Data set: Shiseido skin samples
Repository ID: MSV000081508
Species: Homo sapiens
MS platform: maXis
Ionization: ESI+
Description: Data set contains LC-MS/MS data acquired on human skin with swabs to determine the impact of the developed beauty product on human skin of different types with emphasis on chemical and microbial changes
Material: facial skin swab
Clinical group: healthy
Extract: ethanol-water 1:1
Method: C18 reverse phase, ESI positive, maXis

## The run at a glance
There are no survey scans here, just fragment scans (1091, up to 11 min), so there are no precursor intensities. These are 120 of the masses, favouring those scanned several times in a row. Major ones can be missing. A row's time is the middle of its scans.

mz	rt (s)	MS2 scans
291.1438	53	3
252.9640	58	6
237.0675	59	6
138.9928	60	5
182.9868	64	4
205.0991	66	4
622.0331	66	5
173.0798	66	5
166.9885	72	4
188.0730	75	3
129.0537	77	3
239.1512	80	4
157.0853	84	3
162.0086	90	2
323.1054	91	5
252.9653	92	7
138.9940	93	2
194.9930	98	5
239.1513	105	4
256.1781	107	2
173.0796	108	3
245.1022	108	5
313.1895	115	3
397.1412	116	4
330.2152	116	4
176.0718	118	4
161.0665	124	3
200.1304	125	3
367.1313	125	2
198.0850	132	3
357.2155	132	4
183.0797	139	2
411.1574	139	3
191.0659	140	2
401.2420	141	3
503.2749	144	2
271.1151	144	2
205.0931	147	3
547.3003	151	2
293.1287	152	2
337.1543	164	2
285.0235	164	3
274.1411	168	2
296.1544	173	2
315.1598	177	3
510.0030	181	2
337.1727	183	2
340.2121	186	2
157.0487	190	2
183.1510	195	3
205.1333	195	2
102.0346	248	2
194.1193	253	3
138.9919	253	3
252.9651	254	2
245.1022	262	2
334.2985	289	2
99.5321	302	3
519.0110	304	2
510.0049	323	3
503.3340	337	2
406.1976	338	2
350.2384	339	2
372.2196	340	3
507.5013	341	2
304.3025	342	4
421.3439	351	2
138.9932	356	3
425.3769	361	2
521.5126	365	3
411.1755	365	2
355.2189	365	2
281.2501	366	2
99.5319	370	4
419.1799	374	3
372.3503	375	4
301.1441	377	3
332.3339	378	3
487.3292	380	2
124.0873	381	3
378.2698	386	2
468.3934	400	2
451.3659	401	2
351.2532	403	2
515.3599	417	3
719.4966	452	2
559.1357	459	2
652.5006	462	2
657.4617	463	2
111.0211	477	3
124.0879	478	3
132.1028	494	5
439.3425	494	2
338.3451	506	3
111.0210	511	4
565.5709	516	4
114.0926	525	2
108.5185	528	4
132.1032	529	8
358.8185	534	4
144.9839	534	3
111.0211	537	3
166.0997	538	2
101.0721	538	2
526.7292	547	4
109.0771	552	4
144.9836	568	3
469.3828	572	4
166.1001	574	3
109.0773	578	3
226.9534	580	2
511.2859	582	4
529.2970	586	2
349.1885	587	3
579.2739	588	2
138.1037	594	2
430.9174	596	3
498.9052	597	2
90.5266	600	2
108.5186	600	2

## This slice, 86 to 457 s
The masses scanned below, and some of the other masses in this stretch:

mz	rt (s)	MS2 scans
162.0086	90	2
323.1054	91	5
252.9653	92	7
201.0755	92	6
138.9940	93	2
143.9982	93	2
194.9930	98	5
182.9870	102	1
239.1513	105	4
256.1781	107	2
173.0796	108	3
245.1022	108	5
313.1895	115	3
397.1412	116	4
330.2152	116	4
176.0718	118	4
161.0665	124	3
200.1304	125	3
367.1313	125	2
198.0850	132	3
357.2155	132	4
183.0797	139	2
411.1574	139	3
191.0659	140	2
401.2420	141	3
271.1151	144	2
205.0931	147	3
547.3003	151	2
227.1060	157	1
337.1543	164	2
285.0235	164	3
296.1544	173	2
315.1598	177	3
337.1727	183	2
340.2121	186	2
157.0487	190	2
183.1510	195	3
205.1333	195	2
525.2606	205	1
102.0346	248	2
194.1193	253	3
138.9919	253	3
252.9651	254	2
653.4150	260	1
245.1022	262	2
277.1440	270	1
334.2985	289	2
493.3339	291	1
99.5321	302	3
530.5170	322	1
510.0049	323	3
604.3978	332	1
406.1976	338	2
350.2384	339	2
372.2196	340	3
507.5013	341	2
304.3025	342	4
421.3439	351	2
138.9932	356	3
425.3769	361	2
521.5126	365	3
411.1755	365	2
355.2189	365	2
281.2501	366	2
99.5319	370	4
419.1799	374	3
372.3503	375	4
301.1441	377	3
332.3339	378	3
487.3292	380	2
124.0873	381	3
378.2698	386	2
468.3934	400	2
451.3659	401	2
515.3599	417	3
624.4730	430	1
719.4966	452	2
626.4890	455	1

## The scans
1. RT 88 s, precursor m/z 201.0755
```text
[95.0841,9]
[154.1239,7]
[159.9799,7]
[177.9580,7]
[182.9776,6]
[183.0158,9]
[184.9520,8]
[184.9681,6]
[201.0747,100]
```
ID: Likely inorganic or metal-containing ion. This scan alone may not settle the call.

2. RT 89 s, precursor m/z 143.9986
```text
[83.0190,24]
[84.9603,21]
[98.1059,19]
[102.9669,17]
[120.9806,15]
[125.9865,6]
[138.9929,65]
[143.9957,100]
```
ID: Likely inorganic or metal-containing ion. This scan alone may not settle the call.

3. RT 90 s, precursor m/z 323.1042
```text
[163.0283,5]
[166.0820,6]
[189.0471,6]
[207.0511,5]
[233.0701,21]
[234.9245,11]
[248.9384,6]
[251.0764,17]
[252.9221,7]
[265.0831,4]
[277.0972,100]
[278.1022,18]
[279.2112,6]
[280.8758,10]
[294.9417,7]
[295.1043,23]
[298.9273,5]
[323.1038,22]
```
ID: Ion formula probably C18H15N2O4+. This scan alone may not settle the call.
Assigned peaks: m/z 233.0701 C15H9N2O+ loss of C3H6O3; m/z 265.0831 C17H13O3+ loss of CH2N2O; m/z 277.0972 C17H13N2O2+ loss of CH2O2; m/z 323.1038 C18H15N2O4+ precursor

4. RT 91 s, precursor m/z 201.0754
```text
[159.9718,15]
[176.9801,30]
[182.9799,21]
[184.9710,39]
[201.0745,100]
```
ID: Likely inorganic or metal-containing ion.

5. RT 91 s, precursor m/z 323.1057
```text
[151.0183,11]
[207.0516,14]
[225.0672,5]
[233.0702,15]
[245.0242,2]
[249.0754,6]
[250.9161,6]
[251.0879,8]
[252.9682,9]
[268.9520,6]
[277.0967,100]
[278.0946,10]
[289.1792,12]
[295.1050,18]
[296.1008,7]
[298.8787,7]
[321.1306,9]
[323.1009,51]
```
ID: Ion formula probably C18H15N2O4+. This scan alone may not settle the call.
Assigned peaks: m/z 225.0672 C13H9N2O2+ loss of C5H6O2; m/z 233.0702 C15H9N2O+ loss of C3H6O3; m/z 277.0967 C17H13N2O2+ loss of CH2O2; m/z 295.1050 C17H15N2O3+ loss of CO; m/z 323.1009 C18H15N2O4+ precursor

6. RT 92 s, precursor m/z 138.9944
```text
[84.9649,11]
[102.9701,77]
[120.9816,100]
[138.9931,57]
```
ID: Likely inorganic or metal-containing ion.

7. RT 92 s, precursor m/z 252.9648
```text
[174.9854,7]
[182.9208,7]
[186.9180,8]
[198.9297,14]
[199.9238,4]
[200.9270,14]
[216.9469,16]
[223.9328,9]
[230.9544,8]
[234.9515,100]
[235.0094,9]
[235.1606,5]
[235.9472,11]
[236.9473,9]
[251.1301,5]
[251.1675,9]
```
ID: Likely inorganic or metal-containing ion.

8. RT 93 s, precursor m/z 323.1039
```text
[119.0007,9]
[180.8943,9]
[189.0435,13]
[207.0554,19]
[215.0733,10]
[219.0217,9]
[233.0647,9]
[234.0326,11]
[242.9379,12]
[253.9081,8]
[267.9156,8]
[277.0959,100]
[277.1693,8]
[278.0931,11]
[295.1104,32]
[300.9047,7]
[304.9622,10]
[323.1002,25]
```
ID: Likely formula C18H14N2O4 ([M+H]+, ion C18H15N2O4+). This scan alone may not settle the call.
Assigned peaks: m/z 207.0554 C13H7N2O+; m/z 277.0959 C17H13N2O2+ loss of CH2O2; m/z 295.1104 C17H15N2O3+ loss of CO; m/z 323.1002 C18H15N2O4+ precursor
Candidates for C18H14N2O4 [M+H]+, with the chance of each: CC(C(=O)O)N1C(=O)c2ccccc2N2C(=O)c3ccccc3C21 (in silico) 0.12; something else 0.88

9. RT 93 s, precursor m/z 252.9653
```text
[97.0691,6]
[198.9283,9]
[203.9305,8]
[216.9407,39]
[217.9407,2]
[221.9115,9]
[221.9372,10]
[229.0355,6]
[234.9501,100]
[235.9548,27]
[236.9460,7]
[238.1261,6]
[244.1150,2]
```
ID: Likely inorganic or metal-containing ion.

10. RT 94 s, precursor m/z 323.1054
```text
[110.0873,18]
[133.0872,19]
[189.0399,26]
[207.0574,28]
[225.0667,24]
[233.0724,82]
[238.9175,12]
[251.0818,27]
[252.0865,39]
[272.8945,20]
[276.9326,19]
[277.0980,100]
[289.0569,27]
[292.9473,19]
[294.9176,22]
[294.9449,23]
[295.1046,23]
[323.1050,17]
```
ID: Ion formula probably C18H15N2O4+. This scan alone may not settle the call.
Assigned peaks: m/z 207.0574 C13H7N2O+; m/z 225.0667 C13H9N2O2+ loss of C5H6O2; m/z 233.0724 C15H9N2O+ loss of C3H6O3; m/z 251.0818 C15H11N2O2+ loss of C3H4O2; m/z 277.0980 C17H13N2O2+ loss of CH2O2; m/z 295.1046 C17H15N2O3+ loss of CO; m/z 323.1050 C18H15N2O4+ precursor
Candidates for C18H14N2O4 [M+H]+, with the chance of each: CC(C(=O)O)N1C(=O)c2ccccc2N2C(=O)c3ccccc3C21 (in silico) 0.12; something else 0.88

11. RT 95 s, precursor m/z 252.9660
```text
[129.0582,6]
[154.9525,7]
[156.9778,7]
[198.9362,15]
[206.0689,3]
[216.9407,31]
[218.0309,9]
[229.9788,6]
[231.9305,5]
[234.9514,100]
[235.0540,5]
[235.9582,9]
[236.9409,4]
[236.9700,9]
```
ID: Likely inorganic or metal-containing ion.

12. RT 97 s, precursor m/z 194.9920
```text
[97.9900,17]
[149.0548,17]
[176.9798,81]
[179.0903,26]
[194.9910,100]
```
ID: Ion formula probably C6H4NaO6+. This scan alone may not settle the call.
Candidates for C6H4O6 [M+Na]+, with the chance of each: Tetrahydroxyquinone, O=C1C(O)=C(O)C(=O)C(O)=C1O 0.11; 3,5-dihydroxy-4-oxo-4H-pyran-2-carboxylic acid, O=C(O)c1occ(O)c(=O)c1O 0.05; something else 0.84

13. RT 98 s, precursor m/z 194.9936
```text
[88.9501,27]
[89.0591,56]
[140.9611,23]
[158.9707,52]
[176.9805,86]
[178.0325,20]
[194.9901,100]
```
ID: Likely inorganic or metal-containing ion.

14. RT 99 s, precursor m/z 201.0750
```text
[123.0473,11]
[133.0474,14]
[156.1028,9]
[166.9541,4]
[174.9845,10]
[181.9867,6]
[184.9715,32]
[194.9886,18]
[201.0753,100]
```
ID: Likely inorganic or metal-containing ion. This scan alone may not settle the call.

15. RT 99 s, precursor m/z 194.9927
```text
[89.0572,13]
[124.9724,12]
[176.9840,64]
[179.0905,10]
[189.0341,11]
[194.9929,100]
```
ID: Likely inorganic or metal-containing ion. This scan alone may not settle the call.

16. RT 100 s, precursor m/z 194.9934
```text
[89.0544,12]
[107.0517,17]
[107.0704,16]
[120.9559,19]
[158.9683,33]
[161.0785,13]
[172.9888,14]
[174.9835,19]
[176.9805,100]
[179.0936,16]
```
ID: Likely inorganic or metal-containing ion. This scan alone may not settle the call.

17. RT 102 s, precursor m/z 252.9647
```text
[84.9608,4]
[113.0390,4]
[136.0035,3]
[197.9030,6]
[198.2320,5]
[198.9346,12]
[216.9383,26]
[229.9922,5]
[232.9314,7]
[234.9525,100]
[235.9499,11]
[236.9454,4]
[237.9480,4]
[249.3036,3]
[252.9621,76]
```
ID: Likely inorganic or metal-containing ion.

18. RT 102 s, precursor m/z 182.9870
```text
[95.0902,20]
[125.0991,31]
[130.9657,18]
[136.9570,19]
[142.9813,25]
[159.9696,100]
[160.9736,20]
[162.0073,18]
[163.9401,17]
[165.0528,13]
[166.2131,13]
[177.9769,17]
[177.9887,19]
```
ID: Likely inorganic or metal-containing ion. This scan alone may not settle the call.

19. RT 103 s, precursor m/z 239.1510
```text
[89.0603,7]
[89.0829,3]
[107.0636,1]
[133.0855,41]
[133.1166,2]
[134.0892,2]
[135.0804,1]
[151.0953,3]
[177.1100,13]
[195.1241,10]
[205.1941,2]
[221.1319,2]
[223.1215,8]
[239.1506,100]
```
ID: [M+H]+ of C10H22O6, probably pentaethylene glycol, OCCOCCOCCOCCOCCO. Class: Organooxygen compounds.
Assigned peaks: m/z 89.0603 C4H9O2+; m/z 133.0855 C6H13O3+; m/z 151.0953 C6H15O4+ loss of C4H8O2; m/z 195.1241 C8H19O5+ loss of C2H4O; m/z 239.1506 C10H23O6+ precursor
Candidates for C10H22O6 [M+H]+, with the chance of each: pentaethylene glycol, OCCOCCOCCOCCOCCO 0.90; something else 0.10

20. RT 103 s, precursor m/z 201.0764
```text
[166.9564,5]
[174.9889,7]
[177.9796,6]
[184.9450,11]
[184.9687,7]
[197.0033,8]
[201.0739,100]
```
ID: Likely inorganic or metal-containing ion. This scan alone may not settle the call.

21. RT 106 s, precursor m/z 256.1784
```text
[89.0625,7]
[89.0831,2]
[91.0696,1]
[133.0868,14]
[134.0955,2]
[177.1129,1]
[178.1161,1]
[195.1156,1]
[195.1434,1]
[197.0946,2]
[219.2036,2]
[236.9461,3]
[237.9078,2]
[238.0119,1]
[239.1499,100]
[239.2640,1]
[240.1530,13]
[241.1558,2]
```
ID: Comes out with scan 19, and the two masses fit one molecule, C10H22O6, as [M+H]+ there and [M+NH4]+ here. [M+NH4]+ of C10H22O6, probably pentaethylene glycol, OCCOCCOCCOCCOCCO. This scan alone may not settle the call.
Assigned peaks: m/z 133.0868 C6H13O3+; m/z 239.1499 C10H23O6+ loss of NH3
Candidates for C10H22O6 [M+NH4]+, with the chance of each: pentaethylene glycol, OCCOCCOCCOCCOCCO 0.77; something else 0.23

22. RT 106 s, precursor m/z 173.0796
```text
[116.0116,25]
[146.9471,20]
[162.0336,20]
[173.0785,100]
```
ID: Ion formula probably C6H14NaO4+. This ion alone may not settle the call.

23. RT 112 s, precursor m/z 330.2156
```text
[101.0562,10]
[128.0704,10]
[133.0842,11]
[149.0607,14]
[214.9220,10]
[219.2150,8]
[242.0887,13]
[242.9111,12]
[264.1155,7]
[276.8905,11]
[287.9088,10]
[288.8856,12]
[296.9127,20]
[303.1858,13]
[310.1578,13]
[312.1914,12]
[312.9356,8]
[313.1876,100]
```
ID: Precursor loses NH3 to 313.1876.

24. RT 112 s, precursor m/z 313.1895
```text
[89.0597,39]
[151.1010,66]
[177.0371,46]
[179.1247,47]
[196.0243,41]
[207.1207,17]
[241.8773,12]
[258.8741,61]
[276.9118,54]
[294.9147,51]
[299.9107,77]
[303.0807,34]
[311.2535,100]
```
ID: Ion formula probably C13H29O8+. This scan alone may not settle the call. Much of the strong signal is not assigned to this ion.

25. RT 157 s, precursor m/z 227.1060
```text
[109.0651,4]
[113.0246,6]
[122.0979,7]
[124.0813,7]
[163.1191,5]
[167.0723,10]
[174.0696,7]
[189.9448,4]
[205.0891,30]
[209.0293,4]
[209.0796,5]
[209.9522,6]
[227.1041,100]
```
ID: Low-mass fragments fit 122.0979 C8H12N+, 113.0246 C5H5O3+.

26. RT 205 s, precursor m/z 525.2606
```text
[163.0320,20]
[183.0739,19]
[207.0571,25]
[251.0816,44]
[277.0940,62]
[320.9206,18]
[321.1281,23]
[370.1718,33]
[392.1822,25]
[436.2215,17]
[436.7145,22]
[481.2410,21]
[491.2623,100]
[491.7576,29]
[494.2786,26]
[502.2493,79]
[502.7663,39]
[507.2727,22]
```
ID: Not annotated.

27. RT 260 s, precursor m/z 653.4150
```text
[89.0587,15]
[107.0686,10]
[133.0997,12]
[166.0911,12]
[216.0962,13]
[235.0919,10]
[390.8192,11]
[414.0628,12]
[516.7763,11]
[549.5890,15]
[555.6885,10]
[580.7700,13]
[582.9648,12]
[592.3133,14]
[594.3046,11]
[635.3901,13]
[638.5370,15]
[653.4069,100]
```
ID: Low-mass fragments fit 107.0686 C4H11O3+, 89.0587 C4H9O2+.

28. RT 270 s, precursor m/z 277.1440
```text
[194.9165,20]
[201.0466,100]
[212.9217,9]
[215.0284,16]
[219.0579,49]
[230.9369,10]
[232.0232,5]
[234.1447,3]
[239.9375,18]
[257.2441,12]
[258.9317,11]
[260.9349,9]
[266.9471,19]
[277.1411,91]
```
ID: Ion formula probably C14H22NaO4+. This ion alone may not settle the call. Much of the strong signal is not assigned to this ion.

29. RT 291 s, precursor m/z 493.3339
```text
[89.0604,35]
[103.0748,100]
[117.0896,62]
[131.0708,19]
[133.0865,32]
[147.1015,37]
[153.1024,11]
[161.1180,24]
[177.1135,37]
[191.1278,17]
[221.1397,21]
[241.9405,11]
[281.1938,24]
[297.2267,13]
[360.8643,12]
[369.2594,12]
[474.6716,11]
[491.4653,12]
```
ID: Low-mass fragments fit 89.0604 C4H9O2+.

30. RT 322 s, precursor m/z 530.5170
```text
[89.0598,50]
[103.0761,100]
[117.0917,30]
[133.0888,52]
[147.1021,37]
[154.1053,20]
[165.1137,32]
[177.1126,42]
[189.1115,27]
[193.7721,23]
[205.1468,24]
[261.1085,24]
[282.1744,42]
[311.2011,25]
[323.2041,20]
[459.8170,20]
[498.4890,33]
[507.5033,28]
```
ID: Precursor loses CH4O to 498.4890. Low-mass fragments fit 89.0598 C4H9O2+.

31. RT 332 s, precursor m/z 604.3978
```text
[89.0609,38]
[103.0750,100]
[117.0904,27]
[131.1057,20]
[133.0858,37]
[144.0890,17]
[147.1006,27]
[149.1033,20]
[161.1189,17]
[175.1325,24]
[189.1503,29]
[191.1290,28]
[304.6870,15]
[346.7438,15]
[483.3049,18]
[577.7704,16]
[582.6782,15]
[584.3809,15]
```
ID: Low-mass fragments fit 89.0609 C4H9O2+.

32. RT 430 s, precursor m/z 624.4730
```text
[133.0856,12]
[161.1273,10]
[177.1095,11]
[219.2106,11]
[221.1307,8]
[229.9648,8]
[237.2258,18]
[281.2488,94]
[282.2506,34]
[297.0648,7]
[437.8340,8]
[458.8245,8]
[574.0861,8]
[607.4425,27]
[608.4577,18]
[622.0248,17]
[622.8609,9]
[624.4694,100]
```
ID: Precursor loses NH3 to 607.4425.

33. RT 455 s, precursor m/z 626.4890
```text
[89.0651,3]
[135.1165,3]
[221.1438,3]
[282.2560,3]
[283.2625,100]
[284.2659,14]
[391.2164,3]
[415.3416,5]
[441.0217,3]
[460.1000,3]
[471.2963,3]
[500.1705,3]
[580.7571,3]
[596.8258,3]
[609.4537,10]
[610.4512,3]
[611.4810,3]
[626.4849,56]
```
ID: Likely CCCCCCCCCCCCCCCC(=O)OCCOCCOCCOCCOCCOCCOCCOCCO or a close isomer (C32H64O10, [M+NH4]+).
Assigned peaks: m/z 283.2625 C18H35O2+; m/z 609.4537 C32H65O10+ loss of NH3; m/z 626.4849 C32H68NO10+ precursor

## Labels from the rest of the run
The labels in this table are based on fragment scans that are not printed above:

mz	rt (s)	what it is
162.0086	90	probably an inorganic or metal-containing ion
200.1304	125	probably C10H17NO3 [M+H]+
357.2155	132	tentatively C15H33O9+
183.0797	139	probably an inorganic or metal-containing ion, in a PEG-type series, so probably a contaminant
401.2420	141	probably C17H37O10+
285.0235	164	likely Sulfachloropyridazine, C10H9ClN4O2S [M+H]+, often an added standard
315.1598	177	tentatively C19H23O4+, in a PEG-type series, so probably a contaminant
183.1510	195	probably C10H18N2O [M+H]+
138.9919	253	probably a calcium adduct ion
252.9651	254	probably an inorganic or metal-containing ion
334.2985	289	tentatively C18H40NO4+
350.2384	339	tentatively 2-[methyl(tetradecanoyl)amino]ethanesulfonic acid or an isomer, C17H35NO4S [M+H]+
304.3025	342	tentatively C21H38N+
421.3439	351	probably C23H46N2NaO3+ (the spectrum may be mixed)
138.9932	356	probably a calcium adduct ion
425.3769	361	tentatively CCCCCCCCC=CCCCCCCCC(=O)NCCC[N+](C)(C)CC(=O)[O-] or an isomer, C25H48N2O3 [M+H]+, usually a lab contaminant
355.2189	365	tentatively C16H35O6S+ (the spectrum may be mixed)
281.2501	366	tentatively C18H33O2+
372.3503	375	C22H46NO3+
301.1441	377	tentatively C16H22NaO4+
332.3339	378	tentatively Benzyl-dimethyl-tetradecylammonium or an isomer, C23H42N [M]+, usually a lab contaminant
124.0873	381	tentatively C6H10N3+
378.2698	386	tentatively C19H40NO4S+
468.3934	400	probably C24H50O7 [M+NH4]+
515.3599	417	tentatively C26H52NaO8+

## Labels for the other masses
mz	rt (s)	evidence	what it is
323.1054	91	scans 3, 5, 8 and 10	probably C18H14N2O4 [M+H]+
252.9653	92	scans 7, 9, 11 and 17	probably an inorganic or metal-containing ion
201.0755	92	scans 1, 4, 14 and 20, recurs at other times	probably an inorganic or metal-containing ion (perhaps background, or a peak's tail)
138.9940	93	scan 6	probably an inorganic or metal-containing ion
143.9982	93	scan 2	probably an inorganic or metal-containing ion
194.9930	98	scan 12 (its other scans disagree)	tentatively C6H4NaO6+
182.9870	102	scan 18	probably an inorganic or metal-containing ion
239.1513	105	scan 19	likely pentaethylene glycol, C10H22O6 [M+H]+, usually a lab contaminant
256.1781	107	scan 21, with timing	probably [M+NH4]+ of the molecule that gives 239.1513 (likely pentaethylene glycol), usually a lab contaminant
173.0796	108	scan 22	tentatively C6H14NaO4+
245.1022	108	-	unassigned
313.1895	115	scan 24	tentatively C13H29O8+ (the spectrum may be mixed)
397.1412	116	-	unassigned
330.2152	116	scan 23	unassigned
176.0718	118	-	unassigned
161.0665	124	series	probably a PEG-type polymer or detergent, in a series 44.026 Da apart in neutral mass
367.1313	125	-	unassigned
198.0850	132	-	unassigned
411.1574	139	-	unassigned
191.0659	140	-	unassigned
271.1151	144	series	probably a PEG-type polymer or detergent, in a series 44.026 Da apart in neutral mass
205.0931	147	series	probably a PEG-type polymer or detergent, in a series 44.026 Da apart in neutral mass
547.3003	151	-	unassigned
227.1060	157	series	probably a PEG-type polymer or detergent, in a series 44.026 Da apart in neutral mass
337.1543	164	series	probably a PEG-type polymer or detergent, in a series 44.026 Da apart in neutral mass
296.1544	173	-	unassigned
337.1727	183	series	probably a PEG-type polymer or detergent, in a series 44.026 Da apart in neutral mass
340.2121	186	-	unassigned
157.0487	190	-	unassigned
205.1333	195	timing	probably [M+Na]+ of the molecule that gives 183.1510 (C10H18N2O)
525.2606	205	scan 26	unassigned
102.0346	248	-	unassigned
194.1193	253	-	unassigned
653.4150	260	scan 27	unassigned
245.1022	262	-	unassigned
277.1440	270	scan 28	tentatively C14H22NaO4+ (the spectrum may be mixed)
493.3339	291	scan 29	unassigned
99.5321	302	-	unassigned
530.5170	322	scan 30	unassigned
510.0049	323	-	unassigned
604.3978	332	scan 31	unassigned
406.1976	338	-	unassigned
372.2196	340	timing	probably [M+Na]+ of the molecule that gives 350.2384 (C17H35NO4S)
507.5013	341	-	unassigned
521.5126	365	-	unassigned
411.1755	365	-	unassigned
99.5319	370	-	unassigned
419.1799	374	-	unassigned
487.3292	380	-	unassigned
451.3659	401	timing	probably [M+H]+ of the molecule that gives 468.3934 (C24H50O7)
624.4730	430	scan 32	unassigned
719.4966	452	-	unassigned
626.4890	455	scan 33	likely CCCCCCCCCCCCCCCC(=O)OCCOCCOCCOCCOCCOCCOCCOCCO or an isomer, C32H64O10 [M+NH4]+, usually a lab contaminant

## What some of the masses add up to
- At 105 s, 2 masses probably come from one molecule, likely pentaethylene glycol (C10H22O6), usually a lab contaminant: 239.1513 [M+H]+ and 256.1781 [M+NH4]+.
- At 195 s, 2 masses probably come from one molecule, C10H18N2O: 183.1510 [M+H]+ and 205.1333 [M+Na]+.
- At 339 s, 2 masses probably come from one molecule, tentatively 2-[methyl(tetradecanoyl)amino]ethanesulfonic acid or an isomer (C17H35NO4S): 350.2384 [M+H]+ and 372.2196 [M+Na]+.
- At 400 s, 2 masses probably come from one molecule, C24H50O7: 468.3934 [M+NH4]+ and 451.3659 [M+H]+.